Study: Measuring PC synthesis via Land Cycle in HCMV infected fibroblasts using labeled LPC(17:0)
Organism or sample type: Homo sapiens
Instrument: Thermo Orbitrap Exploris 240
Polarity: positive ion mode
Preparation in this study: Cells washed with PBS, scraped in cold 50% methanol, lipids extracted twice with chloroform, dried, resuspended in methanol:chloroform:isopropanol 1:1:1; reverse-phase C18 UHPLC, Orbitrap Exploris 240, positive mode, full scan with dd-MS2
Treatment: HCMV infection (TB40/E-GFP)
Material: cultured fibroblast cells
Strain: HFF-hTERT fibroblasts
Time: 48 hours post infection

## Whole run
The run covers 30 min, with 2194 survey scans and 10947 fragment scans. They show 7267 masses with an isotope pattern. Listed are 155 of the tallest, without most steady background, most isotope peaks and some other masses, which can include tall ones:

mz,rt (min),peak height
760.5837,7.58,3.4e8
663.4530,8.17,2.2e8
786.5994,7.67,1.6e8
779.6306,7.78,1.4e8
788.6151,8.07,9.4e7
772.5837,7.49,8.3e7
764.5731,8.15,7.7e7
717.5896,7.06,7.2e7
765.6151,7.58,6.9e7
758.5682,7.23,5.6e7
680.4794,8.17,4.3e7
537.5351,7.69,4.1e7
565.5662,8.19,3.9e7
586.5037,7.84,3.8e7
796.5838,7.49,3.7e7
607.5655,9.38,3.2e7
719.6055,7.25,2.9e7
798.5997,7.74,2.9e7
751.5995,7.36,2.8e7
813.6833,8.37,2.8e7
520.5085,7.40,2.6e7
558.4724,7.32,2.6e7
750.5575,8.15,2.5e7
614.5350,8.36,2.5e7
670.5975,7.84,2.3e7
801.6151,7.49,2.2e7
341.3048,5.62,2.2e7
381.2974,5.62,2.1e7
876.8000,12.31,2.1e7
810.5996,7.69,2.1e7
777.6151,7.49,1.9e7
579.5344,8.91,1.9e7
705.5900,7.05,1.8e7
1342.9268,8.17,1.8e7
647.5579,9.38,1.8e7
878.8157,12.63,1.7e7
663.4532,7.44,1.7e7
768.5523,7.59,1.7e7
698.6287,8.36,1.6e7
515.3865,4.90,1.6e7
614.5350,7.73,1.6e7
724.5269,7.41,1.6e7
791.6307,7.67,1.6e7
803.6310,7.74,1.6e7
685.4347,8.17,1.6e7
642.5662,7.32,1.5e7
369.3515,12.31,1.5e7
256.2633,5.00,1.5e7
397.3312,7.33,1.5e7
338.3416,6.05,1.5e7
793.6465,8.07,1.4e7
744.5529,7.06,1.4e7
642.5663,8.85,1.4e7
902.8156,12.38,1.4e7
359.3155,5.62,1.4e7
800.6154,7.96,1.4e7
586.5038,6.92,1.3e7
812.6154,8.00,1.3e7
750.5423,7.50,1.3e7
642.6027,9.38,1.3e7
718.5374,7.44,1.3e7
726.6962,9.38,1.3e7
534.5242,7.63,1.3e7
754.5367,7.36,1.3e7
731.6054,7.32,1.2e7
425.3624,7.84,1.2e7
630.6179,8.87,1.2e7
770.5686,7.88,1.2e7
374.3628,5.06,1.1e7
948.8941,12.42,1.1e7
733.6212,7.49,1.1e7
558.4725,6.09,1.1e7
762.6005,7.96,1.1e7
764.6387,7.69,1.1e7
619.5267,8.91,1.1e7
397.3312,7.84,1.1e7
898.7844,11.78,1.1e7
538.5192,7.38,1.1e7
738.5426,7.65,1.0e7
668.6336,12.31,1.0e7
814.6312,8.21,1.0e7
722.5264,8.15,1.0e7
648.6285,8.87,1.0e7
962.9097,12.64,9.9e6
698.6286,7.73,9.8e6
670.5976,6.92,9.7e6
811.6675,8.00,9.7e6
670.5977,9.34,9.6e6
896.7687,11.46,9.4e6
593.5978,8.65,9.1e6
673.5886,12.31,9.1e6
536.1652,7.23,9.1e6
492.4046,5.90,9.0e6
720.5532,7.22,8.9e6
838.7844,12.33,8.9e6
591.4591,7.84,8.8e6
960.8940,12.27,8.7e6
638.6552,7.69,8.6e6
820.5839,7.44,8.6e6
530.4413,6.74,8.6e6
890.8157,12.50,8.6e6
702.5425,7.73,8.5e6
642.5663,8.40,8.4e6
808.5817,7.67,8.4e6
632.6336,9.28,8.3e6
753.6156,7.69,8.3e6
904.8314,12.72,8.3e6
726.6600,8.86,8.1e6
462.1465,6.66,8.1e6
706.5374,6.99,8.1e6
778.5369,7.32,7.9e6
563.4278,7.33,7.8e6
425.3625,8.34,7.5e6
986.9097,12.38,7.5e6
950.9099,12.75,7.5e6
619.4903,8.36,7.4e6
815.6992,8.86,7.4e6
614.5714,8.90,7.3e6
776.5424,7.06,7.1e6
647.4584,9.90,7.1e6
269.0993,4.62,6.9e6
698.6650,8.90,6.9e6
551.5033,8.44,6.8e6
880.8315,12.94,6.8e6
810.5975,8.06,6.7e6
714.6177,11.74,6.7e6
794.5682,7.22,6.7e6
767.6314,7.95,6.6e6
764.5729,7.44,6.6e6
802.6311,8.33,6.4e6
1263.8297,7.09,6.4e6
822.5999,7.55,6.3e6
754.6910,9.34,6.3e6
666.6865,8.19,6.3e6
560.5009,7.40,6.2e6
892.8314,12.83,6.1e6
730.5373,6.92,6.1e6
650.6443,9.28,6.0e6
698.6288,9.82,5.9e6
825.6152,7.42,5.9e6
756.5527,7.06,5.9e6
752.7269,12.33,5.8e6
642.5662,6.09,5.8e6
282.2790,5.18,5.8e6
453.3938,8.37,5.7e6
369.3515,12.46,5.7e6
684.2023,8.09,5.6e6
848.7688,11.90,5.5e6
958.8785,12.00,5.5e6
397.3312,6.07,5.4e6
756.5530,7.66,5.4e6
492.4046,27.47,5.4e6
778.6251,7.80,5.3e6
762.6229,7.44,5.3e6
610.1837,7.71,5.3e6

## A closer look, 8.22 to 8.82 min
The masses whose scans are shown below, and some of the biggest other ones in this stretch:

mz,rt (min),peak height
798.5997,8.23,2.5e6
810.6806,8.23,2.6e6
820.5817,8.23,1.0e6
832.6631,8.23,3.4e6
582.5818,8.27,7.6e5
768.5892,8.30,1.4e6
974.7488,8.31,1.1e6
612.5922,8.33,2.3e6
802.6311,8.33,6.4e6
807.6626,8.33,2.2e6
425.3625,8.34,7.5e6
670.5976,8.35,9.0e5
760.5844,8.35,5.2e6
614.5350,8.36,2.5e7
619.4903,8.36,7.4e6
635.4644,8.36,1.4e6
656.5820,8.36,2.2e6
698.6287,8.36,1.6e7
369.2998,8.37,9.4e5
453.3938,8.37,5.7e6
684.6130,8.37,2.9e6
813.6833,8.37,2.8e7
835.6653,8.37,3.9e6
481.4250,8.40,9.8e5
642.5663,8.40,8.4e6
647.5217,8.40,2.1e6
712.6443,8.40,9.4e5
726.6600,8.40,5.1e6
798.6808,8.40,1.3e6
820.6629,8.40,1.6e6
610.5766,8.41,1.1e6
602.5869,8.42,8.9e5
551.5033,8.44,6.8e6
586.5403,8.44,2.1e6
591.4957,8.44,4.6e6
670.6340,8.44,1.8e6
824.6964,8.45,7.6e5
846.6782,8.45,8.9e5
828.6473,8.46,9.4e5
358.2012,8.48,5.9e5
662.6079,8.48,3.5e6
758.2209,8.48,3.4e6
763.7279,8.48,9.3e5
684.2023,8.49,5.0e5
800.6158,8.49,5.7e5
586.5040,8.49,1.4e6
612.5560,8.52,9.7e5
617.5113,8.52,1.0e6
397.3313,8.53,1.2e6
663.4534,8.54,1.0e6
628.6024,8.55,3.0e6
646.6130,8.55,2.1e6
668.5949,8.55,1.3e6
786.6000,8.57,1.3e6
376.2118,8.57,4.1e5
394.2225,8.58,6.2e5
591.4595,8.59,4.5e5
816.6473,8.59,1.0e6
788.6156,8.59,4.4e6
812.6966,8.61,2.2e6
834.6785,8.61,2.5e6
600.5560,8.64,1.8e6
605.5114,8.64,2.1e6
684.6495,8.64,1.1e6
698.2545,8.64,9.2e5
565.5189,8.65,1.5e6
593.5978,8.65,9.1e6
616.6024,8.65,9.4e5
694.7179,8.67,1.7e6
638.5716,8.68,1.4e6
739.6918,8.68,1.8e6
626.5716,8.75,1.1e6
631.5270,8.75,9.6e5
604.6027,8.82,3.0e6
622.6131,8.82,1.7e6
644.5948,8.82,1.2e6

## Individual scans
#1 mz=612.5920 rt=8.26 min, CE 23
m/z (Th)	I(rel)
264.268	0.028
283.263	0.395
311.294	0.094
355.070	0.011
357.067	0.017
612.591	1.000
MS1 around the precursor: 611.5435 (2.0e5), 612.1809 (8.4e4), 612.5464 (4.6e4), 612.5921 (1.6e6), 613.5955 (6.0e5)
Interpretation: Ion formula probably C38H78NO4+.
Fragment ions: 612.591: precursor; 311.294: C20H39O2+; 283.263: C18H35O2+; 264.268: C18H34N+

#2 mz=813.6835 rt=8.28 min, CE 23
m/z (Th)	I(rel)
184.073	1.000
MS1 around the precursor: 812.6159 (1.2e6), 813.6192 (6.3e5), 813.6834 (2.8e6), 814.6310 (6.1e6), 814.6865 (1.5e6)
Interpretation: Lipid SM 42:2;O2 (C47H93N2O6P, [M+H]+); chains and positions are not fixed.
Fragment ions: 184.073: C5H15NO4P+

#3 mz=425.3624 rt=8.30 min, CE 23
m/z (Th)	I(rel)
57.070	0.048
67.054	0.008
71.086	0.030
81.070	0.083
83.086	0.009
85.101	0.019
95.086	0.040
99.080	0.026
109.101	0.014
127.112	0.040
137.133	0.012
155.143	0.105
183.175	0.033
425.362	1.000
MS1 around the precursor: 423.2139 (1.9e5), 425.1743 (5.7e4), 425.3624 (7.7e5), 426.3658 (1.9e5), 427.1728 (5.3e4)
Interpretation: The ion is C26H49O4+.
Fragment ions: 425.362: precursor; 183.175: C12H23O+; 155.143: C10H19O+; 137.133: C10H17+; 127.112: C8H15O+; 109.101: C8H13+; 99.080: C6H11O+; 95.086: C7H11+; 85.101: C6H13+; 83.086: C6H11+; 81.070: C6H9+; 71.086: C5H11+; 67.054: C5H7+; 57.070: C4H9+

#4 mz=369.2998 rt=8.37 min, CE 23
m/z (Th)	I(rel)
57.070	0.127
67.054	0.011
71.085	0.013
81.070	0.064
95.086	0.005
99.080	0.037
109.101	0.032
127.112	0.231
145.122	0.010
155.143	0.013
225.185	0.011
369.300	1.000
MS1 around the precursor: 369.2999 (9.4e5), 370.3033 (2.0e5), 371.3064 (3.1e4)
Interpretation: The ion is C22H41O4+. Class: Fatty Acyls. May be an in-source fragment.
Fragment ions: 369.300: precursor; 225.185: C14H25O2+; 155.143: C10H19O+; 145.122: C8H17O2+; 127.112: C8H15O+; 109.101: C8H13+; 99.080: C6H11O+; 81.070: C6H9+; 71.085: C5H11+; 67.054: C5H7+; 57.070: C4H9+

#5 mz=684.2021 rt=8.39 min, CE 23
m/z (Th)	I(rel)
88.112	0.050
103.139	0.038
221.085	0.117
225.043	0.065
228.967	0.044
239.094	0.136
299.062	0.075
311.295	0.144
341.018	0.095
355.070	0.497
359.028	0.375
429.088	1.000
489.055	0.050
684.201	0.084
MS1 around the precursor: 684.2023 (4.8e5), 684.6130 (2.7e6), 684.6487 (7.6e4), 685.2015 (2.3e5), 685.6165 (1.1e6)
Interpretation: Likely siloxane background ion. The spectrum may be mixed.

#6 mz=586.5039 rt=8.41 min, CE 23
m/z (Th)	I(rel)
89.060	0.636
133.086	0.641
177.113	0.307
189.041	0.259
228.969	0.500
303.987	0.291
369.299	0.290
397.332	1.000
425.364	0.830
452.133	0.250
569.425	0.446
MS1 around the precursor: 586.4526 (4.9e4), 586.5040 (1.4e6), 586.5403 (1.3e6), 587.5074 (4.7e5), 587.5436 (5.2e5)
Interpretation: Ion formula probably C34H68NO6+.
Fragment ions: 425.364: C26H49O4+; 397.332: C24H45O4+

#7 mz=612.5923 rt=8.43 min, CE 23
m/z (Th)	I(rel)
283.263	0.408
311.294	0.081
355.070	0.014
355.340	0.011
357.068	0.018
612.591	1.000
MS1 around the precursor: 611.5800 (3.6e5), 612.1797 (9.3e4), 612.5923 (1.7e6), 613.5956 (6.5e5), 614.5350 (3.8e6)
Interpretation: Ion formula probably C38H78NO4+.
Fragment ions: 612.591: precursor; 311.294: C20H39O2+; 283.263: C18H35O2+

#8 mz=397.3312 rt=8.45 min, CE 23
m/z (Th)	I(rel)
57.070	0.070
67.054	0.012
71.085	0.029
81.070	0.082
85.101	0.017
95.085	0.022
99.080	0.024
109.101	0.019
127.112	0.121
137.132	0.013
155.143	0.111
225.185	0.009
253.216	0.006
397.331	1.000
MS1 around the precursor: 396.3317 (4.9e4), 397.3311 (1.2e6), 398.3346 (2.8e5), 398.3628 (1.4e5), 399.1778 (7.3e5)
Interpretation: The ion is C24H45O4+. Class: Fatty Acyls. May be an in-source fragment.
Fragment ions: 397.331: precursor; 253.216: C16H29O2+; 225.185: C14H25O2+; 155.143: C10H19O+; 137.132: C10H17+; 127.112: C8H15O+; 109.101: C8H13+; 99.080: C6H11O+; 95.085: C7H11+; 85.101: C6H13+; 81.070: C6H9+; 71.085: C5H11+; 67.054: C5H7+; 57.070: C4H9+

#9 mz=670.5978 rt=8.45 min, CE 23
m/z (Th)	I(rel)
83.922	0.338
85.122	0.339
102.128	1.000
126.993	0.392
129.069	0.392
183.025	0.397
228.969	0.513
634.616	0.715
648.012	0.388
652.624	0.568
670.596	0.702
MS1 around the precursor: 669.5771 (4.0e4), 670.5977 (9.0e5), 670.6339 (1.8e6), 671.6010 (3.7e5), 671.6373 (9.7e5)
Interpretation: The ion is C40H80NO6+. A better scan would help confirm this. Some main peaks are unassigned, so the spectrum may be mixed. The spectrum may be mixed.

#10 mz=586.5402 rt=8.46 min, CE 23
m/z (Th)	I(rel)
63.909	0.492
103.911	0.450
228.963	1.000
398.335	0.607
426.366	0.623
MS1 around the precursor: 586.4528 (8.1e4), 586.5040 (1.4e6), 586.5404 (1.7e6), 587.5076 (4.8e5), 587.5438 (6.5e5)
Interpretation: Ion formula probably C35H72NO5+. Some main peaks are unassigned, so the spectrum may be mixed.

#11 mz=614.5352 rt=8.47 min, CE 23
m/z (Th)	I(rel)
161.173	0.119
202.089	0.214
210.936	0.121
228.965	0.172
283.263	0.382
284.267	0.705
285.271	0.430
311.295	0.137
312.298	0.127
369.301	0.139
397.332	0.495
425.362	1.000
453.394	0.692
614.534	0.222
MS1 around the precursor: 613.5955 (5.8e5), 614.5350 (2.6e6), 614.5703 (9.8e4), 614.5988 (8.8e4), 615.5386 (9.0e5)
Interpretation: Ion formula probably C36H72NO6+.
Fragment ions: 614.534: precursor; 453.394: C28H53O4+; 425.362: C26H49O4+; 397.332: C24H45O4+; 369.301: C22H41O4+; 311.295: C20H39O2+; 283.263: C18H35O2+

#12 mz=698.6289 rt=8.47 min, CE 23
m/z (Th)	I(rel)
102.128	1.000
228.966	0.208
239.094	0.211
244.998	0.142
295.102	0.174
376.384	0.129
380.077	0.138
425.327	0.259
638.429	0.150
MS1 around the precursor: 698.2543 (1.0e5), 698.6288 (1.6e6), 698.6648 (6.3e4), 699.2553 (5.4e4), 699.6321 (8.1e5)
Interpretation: Ion formula probably C42H84NO6+. A better scan would help confirm this.

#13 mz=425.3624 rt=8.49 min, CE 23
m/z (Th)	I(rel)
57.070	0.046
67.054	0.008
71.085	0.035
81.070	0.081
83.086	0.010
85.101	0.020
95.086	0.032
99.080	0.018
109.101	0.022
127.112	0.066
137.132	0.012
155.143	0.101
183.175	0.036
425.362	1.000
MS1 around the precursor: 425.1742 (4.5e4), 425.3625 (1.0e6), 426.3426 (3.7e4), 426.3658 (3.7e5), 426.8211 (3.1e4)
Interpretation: Elutes with scan 11, whose fragments include this mass, so it may be a piece broken off in the ion source. Going by this scan only: The ion is C26H49O4+. May be an in-source fragment.
Fragment ions: 425.362: precursor; 183.175: C12H23O+; 155.143: C10H19O+; 137.132: C10H17+; 127.112: C8H15O+; 109.101: C8H13+; 99.080: C6H11O+; 95.086: C7H11+; 85.101: C6H13+; 83.086: C6H11+; 81.070: C6H9+; 71.085: C5H11+; 67.054: C5H7+; 57.070: C4H9+

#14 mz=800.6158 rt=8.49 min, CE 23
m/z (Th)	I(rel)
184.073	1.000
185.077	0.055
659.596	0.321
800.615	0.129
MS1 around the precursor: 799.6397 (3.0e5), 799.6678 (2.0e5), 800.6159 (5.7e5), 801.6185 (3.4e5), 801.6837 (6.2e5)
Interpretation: The ion is C45H87NO8P+. Class: Glycerophospholipids.
Fragment ions: 800.615: precursor; 659.596: C43H79O4+; 184.073: C5H15NO4P+

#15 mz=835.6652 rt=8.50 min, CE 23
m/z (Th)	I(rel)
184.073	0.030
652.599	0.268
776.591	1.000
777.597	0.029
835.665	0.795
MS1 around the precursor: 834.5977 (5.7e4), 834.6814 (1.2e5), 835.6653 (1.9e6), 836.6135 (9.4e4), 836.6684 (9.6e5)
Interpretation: This mass peaks at the same time as that of scan 2, and together they fit one molecule, C47H93N2O6P, as [M+H]+ there and [M+Na]+ here. Lipid SM 42:2;O2 (C47H93N2O6P, [M+Na]+); chains and positions are not fixed.
Fragment ions: 835.665: precursor; 776.591: C44H84NNaO6P+; 652.599: C42H79NNaO2+

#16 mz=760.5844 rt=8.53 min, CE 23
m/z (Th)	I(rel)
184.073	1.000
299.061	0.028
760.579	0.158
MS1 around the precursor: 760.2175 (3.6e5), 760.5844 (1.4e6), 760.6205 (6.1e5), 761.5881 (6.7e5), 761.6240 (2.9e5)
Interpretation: [M+H]+ of PC 34:1, C42H82NO8P (rule-based lipid annotation).
Fragment ions: 760.579: precursor; 184.073: C5H15NO4P+

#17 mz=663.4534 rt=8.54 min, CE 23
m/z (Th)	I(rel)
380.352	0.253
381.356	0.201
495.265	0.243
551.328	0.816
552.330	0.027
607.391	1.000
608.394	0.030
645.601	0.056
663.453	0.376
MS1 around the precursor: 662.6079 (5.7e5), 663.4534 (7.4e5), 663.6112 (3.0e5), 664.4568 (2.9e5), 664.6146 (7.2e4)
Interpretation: [M+H]+ of C42H63O4P, probably Tris(2,4-di-tert-butylphenyl)phosphate, CC(C)(C)c1ccc(OP(=O)(Oc2ccc(C(C)(C)C)cc2C(C)(C)C)Oc2ccc(C(C)(C)C)cc2C(C)(C)C)c(C(C)(C)C)c1. Class: Organic phosphoric acids and derivatives.
Ranked candidates for C42H63O4P [M+H]+: 0.78 Tris(2,4-di-tert-butylphenyl)phosphate, CC(C)(C)c1ccc(OP(=O)(Oc2ccc(C(C)(C)C)cc2C(C)(C)C)Oc2ccc(C(C)(C)C)cc2C(C)(C)C)c(C(C)(C)C)c1; 0.22 none of these
Fragment ions: 663.453: precursor; 607.391: C38H56O4P+; 551.328: C34H48O4P+; 495.265: C30H40O4P+

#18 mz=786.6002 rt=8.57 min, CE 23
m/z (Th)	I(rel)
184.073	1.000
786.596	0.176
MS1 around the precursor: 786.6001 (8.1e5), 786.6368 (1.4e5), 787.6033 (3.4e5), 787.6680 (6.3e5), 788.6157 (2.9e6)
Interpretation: Ion formula probably C44H85NO8P+. Class: Glycerophospholipids.
Fragment ions: 786.596: precursor; 184.073: C5H15NO4P+

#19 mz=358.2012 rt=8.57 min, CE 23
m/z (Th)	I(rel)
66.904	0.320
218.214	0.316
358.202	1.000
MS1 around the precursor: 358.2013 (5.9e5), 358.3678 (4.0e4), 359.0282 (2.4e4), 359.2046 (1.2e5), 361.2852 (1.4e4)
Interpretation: Ion formula probably C21H28NO4+. A better scan would help confirm this.

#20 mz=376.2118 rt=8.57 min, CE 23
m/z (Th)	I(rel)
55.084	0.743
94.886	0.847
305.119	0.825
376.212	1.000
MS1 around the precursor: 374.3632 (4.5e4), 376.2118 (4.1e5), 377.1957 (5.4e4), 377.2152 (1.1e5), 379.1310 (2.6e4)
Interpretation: Ion formula probably C21H30NO5+. A better scan would help confirm this. Some main peaks are unassigned, so the spectrum may be mixed.

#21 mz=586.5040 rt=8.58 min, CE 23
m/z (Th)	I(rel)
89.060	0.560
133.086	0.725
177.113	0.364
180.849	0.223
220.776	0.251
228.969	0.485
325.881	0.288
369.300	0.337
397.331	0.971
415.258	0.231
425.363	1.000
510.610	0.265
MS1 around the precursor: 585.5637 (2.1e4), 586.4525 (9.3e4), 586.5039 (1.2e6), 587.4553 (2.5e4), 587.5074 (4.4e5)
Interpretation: Ion formula probably C34H68NO6+.
Fragment ions: 425.363: C26H49O4+; 397.331: C24H45O4+; 369.300: C22H41O4+

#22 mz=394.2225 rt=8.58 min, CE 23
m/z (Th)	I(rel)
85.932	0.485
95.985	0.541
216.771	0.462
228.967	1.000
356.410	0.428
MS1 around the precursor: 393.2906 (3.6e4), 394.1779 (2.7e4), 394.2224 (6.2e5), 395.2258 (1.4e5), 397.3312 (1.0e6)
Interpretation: Ion formula probably C21H32NO6+. A better scan would help confirm this.

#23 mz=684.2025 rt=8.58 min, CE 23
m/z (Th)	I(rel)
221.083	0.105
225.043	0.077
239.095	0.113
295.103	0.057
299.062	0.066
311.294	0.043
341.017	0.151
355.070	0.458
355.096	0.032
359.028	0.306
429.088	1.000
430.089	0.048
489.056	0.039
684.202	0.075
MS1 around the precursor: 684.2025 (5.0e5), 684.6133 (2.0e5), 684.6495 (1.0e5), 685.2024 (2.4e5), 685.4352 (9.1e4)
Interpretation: Likely siloxane background ion.

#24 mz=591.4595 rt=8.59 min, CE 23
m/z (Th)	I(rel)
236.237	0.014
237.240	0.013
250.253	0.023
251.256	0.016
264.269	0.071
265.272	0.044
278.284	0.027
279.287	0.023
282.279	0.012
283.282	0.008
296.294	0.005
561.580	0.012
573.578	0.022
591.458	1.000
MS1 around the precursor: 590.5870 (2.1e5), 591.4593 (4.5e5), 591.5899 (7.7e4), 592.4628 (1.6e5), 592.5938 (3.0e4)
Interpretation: The ion is C34H64NaO6+. Another ion of the same compound would help confirm this.

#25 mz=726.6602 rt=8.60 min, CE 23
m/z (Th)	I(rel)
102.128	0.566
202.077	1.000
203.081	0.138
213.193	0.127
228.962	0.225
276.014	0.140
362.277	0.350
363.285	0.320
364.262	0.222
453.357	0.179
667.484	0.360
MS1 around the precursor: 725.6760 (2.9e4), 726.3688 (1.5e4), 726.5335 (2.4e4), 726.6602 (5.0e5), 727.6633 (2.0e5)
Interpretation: Ion formula probably C44H88NO6+. A better scan would help confirm this.

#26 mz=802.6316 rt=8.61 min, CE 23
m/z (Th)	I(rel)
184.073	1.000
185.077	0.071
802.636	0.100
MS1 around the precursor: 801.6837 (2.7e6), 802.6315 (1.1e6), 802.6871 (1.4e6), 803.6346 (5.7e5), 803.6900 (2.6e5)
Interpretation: C45H89NO8P+; most likely C45H88NO8P as [M+H]+. No structure assigned. Class: Glycerophospholipids.
Fragment ions: 802.636: precursor; 184.073: C5H15NO4P+

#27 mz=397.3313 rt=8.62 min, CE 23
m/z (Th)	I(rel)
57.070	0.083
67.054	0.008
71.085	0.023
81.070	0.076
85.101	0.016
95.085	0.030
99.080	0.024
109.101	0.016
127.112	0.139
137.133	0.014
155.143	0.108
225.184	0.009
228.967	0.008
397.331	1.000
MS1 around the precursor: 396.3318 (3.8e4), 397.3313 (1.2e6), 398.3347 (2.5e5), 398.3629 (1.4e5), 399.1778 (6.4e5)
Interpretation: The ion is C24H45O4+. Class: Fatty Acyls. May be an in-source fragment.
Fragment ions: 397.331: precursor; 225.184: C14H25O2+; 155.143: C10H19O+; 137.133: C10H17+; 127.112: C8H15O+; 109.101: C8H13+; 99.080: C6H11O+; 95.085: C7H11+; 85.101: C6H13+; 81.070: C6H9+; 71.085: C5H11+; 67.054: C5H7+; 57.070: C4H9+

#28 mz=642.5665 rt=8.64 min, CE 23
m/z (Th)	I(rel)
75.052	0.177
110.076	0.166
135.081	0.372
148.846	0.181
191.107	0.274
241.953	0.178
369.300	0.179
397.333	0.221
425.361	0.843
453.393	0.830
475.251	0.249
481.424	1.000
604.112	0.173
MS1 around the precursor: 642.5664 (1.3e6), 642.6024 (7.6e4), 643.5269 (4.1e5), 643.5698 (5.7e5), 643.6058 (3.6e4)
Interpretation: Ion formula probably C38H76NO6+.
Fragment ions: 481.424: C30H57O4+; 453.393: C28H53O4+; 425.361: C26H49O4+; 369.300: C22H41O4+; 191.107: C12H15O2+; 135.081: C9H11O+

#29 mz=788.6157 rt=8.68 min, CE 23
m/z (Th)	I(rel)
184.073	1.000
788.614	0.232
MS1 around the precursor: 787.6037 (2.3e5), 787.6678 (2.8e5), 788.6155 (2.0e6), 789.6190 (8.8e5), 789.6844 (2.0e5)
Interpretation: Lipid PC 36:1 (C44H86NO8P, [M+H]+); chains and positions are not fixed.
Fragment ions: 788.614: precursor; 184.073: C5H15NO4P+

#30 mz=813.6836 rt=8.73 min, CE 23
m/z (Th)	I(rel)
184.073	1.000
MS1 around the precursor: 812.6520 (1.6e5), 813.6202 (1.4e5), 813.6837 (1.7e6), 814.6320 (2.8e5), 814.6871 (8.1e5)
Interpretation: C47H94N2O6P+; most likely C47H93N2O6P as [M+H]+. No structure assigned. Class: Sphingolipids.
Fragment ions: 184.073: C5H15NO4P+

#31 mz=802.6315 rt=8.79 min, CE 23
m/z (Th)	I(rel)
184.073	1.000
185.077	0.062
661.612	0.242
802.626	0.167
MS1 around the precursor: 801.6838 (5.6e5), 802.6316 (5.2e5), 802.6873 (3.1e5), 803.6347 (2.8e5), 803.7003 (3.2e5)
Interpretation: The ion is C45H89NO8P+. Class: Glycerophospholipids.
Fragment ions: 802.626: precursor; 661.612: C43H81O4+; 184.073: C5H15NO4P+

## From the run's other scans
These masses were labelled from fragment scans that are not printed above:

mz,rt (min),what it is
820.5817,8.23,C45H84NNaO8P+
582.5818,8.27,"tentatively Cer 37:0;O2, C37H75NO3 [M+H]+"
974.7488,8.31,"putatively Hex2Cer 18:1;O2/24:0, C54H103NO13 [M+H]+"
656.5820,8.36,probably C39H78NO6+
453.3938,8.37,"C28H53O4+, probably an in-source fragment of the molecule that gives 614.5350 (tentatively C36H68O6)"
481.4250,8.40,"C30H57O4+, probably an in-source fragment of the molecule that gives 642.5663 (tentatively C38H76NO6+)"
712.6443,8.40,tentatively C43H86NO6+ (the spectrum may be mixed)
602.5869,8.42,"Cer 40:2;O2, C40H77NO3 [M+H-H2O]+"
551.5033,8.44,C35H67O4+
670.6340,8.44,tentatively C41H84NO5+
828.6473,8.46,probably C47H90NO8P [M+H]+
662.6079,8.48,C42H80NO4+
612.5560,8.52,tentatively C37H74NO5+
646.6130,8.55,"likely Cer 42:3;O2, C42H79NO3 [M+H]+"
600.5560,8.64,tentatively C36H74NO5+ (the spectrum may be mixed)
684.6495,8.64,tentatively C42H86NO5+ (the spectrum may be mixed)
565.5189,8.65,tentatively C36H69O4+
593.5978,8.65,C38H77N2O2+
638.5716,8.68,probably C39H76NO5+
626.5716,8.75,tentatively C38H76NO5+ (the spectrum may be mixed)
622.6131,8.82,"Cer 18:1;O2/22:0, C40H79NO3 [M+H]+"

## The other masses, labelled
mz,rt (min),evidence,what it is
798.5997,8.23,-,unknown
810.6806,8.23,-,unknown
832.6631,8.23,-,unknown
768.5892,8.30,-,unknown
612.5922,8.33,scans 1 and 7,tentatively C38H78NO4+
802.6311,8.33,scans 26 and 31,probably C45H88NO8P [M+H]+
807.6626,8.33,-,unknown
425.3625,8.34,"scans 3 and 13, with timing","C26H49O4+, probably an in-source fragment of the molecule that gives 614.5350 (tentatively C36H68O6)"
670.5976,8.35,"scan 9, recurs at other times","probably C40H80NO6+ (the spectrum may be mixed) (perhaps background, or a peak's tail)"
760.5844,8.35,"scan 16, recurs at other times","PC 34:1, C42H82NO8P [M+H]+ (perhaps background, or a peak's tail)"
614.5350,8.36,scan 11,"tentatively C36H72NO6+, which with 619.4903, 635.4644, 425.3625 and 453.3938 fits [M+NH4]+ of C36H68O6"
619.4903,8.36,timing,probably [M+Na]+ of the molecule that gives 614.5350 (tentatively C36H68O6)
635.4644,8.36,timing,probably [M+K]+ of the molecule that gives 614.5350 (tentatively C36H68O6)
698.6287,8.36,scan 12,tentatively C42H84NO6+
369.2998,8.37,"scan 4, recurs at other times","C22H41O4+ (perhaps background, or a peak's tail)"
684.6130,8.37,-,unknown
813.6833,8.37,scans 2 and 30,"SM 42:2;O2, C47H93N2O6P [M+H]+"
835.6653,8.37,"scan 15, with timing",probably [M+Na]+ of the molecule that gives 813.6833 (SM 42:2;O2)
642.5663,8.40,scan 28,tentatively C38H76NO6+
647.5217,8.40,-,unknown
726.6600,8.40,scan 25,tentatively C44H88NO6+
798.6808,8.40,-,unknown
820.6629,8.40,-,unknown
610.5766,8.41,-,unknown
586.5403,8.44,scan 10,tentatively C35H72NO5+ (the spectrum may be mixed)
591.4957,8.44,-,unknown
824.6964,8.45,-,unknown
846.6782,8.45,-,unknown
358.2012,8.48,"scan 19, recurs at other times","tentatively C21H28NO4+ (perhaps background, or a peak's tail)"
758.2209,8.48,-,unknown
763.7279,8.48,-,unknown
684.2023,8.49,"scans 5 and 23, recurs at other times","probably a siloxane background ion (perhaps background, or a peak's tail)"
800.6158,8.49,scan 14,C45H87NO8P+
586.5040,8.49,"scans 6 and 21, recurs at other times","tentatively C34H68NO6+ (perhaps background, or a peak's tail)"
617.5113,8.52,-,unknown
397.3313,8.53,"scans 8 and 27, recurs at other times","C24H45O4+ (perhaps background, or a peak's tail)"
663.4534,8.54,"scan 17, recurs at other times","likely Tris(2,4-di-tert-butylphenyl)phosphate, C42H63O4P [M+H]+, usually a lab contaminant (perhaps background, or a peak's tail)"
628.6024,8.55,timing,probably [M+H-H2O]+ of the molecule that gives 646.6130 (likely Cer 42:3;O2)
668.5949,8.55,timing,probably [M+Na]+ of the molecule that gives 646.6130 (likely Cer 42:3;O2)
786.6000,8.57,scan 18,tentatively C44H85NO8P+
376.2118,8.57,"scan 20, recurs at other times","tentatively C21H30NO5+ (the spectrum may be mixed) (perhaps background, or a peak's tail)"
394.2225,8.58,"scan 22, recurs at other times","tentatively C21H32NO6+ (perhaps background, or a peak's tail)"
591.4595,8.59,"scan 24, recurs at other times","probably C34H64NaO6+ (perhaps background, or a peak's tail)"
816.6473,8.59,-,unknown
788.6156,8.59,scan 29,"PC 36:1, C44H86NO8P [M+H]+"
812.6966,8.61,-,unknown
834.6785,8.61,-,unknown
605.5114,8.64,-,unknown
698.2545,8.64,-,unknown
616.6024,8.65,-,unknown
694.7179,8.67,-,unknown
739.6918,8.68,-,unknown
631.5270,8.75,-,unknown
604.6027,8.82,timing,probably [M+H-H2O]+ of the molecule that gives 622.6131 (Cer 18:1;O2/22:0)
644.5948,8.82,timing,probably [M+Na]+ of the molecule that gives 622.6131 (Cer 18:1;O2/22:0)

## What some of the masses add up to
- At 8.36 min, 5 masses probably come from one molecule, C36H68O6: 614.5350 [M+NH4]+, 619.4903 [M+Na]+, 635.4644 [M+K]+, 425.3625 fragment and 453.3938 fragment.
- At 8.37 min, 2 masses probably come from one molecule, SM 42:2;O2 (C47H93N2O6P): 813.6833 [M+H]+ and 835.6653 [M+Na]+.
- At 8.55 min, 3 masses probably come from one molecule, likely Cer 42:3;O2 (C42H79NO3): 646.6130 [M+H]+, 668.5949 [M+Na]+ and 628.6024 [M+H-H2O]+.
- At 8.82 min, 3 masses probably come from one molecule, Cer 18:1;O2/22:0 (C40H79NO3): 622.6131 [M+H]+, 644.5948 [M+Na]+ and 604.6027 [M+H-H2O]+.